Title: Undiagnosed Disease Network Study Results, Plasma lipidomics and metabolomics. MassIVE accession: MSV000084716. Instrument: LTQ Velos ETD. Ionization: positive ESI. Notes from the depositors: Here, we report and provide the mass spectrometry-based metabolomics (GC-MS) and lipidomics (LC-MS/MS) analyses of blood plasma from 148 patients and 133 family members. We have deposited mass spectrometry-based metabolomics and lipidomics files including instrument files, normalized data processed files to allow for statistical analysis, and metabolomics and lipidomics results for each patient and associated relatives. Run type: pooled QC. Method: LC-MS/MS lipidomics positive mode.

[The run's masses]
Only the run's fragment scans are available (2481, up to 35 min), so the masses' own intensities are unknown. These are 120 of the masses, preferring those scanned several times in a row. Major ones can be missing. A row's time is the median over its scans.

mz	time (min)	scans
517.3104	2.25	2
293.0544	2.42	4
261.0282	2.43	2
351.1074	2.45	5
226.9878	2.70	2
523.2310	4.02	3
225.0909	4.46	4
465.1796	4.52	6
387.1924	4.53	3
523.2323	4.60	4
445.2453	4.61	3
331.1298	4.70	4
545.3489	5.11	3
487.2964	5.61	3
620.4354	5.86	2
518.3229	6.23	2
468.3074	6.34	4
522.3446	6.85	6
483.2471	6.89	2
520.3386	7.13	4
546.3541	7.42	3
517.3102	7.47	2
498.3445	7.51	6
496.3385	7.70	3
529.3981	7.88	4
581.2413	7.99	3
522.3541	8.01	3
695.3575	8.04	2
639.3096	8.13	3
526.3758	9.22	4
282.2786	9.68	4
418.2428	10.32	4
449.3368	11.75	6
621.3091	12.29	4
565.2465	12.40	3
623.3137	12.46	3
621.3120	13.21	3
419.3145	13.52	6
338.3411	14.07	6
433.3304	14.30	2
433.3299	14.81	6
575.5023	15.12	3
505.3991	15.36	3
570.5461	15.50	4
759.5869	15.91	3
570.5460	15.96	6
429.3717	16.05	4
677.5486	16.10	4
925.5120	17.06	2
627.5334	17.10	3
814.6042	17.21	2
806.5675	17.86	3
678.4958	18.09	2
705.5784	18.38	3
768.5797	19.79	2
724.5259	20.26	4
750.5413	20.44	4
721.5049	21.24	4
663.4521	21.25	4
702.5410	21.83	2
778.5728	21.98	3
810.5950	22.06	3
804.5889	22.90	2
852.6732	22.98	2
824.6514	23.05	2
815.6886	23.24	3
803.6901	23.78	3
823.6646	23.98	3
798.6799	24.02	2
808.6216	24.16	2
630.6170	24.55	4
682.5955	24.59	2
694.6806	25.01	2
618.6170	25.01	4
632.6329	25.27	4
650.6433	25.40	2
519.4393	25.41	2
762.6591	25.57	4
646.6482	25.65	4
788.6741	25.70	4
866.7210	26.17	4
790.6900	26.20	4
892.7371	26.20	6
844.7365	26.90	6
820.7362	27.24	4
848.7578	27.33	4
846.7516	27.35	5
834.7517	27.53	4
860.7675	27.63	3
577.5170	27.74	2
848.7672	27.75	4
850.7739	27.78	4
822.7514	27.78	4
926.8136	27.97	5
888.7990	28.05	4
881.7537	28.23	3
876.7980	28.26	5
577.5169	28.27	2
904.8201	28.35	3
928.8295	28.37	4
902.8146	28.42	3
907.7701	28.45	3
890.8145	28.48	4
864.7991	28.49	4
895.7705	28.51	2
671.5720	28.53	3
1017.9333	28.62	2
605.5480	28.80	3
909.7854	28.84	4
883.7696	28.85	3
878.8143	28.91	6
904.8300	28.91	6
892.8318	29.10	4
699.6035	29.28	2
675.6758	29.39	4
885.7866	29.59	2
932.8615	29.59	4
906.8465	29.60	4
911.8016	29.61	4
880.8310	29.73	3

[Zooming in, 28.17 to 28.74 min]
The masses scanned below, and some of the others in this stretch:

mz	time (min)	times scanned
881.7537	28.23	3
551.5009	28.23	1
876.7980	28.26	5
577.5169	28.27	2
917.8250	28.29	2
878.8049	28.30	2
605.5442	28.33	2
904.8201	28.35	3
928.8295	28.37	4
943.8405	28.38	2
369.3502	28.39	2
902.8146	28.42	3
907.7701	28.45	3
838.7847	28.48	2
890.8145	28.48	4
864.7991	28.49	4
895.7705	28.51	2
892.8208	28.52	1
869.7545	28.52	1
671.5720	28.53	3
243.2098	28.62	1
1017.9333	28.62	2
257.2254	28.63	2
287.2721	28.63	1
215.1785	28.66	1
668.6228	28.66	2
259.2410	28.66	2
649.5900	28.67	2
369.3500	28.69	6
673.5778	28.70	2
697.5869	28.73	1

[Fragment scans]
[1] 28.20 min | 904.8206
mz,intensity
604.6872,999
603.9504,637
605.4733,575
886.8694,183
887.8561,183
Tentative composition C57H108NO6+. The selected precursor is its M+2 isotope peak.

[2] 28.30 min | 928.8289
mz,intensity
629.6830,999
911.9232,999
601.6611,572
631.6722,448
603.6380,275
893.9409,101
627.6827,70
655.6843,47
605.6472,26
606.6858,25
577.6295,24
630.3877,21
Tentative composition C59H110NO6+.

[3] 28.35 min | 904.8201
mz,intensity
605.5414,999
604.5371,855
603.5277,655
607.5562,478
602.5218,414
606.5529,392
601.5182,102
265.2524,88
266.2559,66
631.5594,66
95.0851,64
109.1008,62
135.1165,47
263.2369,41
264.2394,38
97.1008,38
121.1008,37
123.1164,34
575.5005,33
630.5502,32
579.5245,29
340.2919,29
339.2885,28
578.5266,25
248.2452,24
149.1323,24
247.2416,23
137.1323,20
The ion is C57H108NO6+. The selected precursor is its M+2 isotope peak.

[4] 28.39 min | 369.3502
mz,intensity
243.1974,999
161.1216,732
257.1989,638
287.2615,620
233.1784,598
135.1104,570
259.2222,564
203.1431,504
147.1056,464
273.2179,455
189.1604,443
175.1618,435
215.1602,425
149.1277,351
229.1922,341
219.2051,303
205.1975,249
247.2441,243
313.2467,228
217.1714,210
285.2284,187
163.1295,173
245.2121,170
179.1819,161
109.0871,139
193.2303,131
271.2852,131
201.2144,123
Tentative composition C27H45+. This scan alone may not settle the call. Much of the strong signal is not assigned to this ion.

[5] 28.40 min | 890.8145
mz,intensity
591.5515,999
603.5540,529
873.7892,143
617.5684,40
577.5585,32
The ion is C56H108NO6+. This scan alone may not settle the call.

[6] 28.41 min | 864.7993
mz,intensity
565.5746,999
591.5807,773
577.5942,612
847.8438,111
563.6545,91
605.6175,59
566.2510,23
The ion is C54H106NO6+. This scan alone may not settle the call.

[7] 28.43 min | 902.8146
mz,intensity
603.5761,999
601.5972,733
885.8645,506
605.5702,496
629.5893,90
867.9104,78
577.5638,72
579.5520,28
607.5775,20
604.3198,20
Tentative composition C57H108NO6+.

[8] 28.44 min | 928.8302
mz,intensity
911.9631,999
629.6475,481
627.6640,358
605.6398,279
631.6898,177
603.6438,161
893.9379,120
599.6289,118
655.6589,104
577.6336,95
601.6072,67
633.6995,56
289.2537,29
The ion is C59H110NO6+. This scan alone may not settle the call.

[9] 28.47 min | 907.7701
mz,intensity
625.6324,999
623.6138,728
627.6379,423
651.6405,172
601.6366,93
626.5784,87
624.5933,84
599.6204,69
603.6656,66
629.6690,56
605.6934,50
The ion is C57H104NaO6+. This scan alone may not settle the call.

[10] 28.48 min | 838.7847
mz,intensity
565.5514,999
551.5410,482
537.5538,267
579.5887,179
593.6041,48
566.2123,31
The ion is C52H104NO6+. This scan alone may not settle the call.

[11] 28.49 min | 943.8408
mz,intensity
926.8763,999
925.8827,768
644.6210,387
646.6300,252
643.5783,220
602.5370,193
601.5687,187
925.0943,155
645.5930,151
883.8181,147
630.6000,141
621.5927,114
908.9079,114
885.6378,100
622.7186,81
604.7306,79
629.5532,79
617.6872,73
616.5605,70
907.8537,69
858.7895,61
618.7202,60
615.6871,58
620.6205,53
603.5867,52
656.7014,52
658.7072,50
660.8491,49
Tentative composition C59H111N2O6+. Another ion of the same compound would help confirm this.

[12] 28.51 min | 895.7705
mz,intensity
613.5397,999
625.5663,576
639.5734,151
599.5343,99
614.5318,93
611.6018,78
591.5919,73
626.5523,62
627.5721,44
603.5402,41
Likely formula C56H104O6 ([M+Na]+, ion C56H104NaO6+). (p = 0.92). Class: Glycerolipids. This scan alone may not settle the call.
Assigned peaks: 599.5343 C38H72NaO3+; 613.5397 C37H73O6+

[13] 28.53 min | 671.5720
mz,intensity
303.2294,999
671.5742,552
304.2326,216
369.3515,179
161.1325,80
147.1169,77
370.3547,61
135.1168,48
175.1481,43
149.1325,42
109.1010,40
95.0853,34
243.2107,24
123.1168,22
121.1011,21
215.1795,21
Tentatively the lipid CE 18:2 (C45H76O2, [M+Na]+). (p = 0.56).
Assigned peaks: 135.1168 C10H15+; 147.1169 C11H15+; 149.1325 C11H17+; 161.1325 C12H17+; 175.1481 C13H19+; 303.2294 C18H32NaO2+; 369.3515 C27H45+; 671.5742 C45H76NaO2+ (precursor)

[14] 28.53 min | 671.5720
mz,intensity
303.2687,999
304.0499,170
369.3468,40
Tentatively the lipid CE 18:2 (C45H76O2, [M+Na]+). This scan alone may not settle the call. (p = 0.54).
Assigned peaks: 303.2687 C21H35O+

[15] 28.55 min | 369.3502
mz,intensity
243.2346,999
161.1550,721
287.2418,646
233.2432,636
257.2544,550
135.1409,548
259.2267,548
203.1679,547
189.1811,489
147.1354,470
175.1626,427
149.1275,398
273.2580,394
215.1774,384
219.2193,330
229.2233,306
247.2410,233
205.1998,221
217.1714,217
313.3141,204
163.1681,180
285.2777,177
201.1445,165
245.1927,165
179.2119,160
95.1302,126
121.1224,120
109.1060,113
The ion is C27H45+. This scan alone may not settle the call. Much of the strong signal is not assigned to this ion.

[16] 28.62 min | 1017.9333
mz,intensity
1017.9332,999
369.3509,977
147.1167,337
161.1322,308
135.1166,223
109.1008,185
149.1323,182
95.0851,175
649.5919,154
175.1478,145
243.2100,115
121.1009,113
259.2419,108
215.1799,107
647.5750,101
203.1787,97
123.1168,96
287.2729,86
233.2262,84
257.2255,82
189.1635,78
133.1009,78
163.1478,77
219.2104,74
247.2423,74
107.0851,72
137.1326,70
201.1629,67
Fragments with one fitting formula: 163.1478 C12H19+, 161.1322 C12H17+, 149.1323 C11H17+, 147.1167 C11H15+, 137.1326 C10H17+, 135.1166 C10H15+, 133.1009 C10H13+, 123.1168 C9H15+, 121.1009 C9H13+, 109.1008 C8H13+, 107.0851 C8H11+, 95.0851 C7H11+.

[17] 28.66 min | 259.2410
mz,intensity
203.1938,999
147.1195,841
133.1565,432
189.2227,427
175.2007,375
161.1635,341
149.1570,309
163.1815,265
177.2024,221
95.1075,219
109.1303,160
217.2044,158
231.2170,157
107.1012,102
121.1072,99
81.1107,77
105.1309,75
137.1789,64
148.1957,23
The ion is C19H31+. This scan alone may not settle the call. Much of the strong signal is not assigned to this ion.

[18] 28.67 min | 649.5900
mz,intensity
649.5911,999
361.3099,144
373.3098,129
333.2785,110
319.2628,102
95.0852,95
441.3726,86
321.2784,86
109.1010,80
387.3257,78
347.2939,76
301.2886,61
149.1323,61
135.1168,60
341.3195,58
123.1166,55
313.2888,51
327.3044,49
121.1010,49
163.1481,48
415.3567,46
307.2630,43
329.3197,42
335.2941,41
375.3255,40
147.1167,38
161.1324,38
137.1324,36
Tentative composition C45H77O2+. (p = 0.77).
Assigned peaks: 95.0852 C7H11+; 109.1010 C8H13+; 121.1010 C9H13+; 123.1166 C9H15+; 135.1168 C10H15+; 137.1324 C10H17+; 147.1167 C11H15+; 149.1323 C11H17+; 161.1324 C12H17+; 163.1481 C12H19+; 301.2886 C22H37+; 307.2630 C20H35O2+; 313.2888 C23H37+; 319.2628 C21H35O2+; 321.2784 C21H37O2+; 327.3044 C24H39+; 329.3197 C24H41+; 333.2785 C22H37O2+; 335.2941 C22H39O2+; 341.3195 C25H41+; 347.2939 C23H39O2+; 361.3099 C24H41O2+; 373.3098 C25H41O2+; 375.3255 C25H43O2+; 387.3257 C26H43O2+; 415.3567 C28H47O2+; 441.3726 C30H49O2+; 649.5911 C45H77O2+ (precursor)

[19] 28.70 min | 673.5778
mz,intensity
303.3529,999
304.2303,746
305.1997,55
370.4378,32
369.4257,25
Tentative composition C45H76NaO2+. The selected precursor is its M+2 isotope peak.

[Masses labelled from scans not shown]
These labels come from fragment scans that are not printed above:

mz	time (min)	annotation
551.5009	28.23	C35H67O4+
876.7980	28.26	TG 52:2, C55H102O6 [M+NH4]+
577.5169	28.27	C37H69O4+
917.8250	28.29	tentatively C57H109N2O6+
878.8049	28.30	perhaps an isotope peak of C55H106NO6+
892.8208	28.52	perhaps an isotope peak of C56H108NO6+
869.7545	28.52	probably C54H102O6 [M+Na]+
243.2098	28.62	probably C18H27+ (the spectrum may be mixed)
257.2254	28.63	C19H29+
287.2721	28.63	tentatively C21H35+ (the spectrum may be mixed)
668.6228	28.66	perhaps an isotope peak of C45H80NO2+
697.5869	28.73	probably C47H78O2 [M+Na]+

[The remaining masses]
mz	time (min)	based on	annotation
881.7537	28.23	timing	probably [M+Na]+ of the molecule that gives 876.7980 (TG 52:2)
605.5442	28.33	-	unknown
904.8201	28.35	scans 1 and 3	perhaps an isotope peak of C57H108NO6+
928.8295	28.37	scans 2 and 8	tentatively C59H110NO6+
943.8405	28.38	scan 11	tentatively C59H111N2O6+
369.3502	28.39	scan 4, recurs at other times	tentatively C27H45+ (the spectrum may be mixed) (perhaps background, or a peak's tail)
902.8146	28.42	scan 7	tentatively C57H108NO6+
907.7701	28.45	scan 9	probably C57H104NaO6+
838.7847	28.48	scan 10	probably C52H104NO6+
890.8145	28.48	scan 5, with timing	probably [M+NH4]+ of the molecule that gives 895.7705 (C56H104O6)
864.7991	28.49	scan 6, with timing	probably [M+NH4]+ of the molecule that gives 869.7545 (C54H102O6)
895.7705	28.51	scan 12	probably C56H104O6 [M+Na]+
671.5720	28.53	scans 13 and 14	tentatively CE 18:2, C45H76O2 [M+Na]+
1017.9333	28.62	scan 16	unknown
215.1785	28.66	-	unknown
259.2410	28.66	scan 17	probably C19H31+ (the spectrum may be mixed)
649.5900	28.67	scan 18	tentatively C45H77O2+
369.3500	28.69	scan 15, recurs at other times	probably C27H45+ (the spectrum may be mixed) (perhaps background, or a peak's tail)
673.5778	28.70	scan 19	perhaps an isotope peak of C45H76NaO2+

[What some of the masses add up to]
- At 28.26 min, 2 masses probably come from one molecule, TG 52:2 (C55H102O6): 876.7980 [M+NH4]+ and 881.7537 [M+Na]+.
- At 28.51 min, 2 masses probably come from one molecule, C56H104O6: 895.7705 [M+Na]+ and 890.8145 [M+NH4]+.
- At 28.52 min, 2 masses probably come from one molecule, C54H102O6: 869.7545 [M+Na]+ and 864.7991 [M+NH4]+.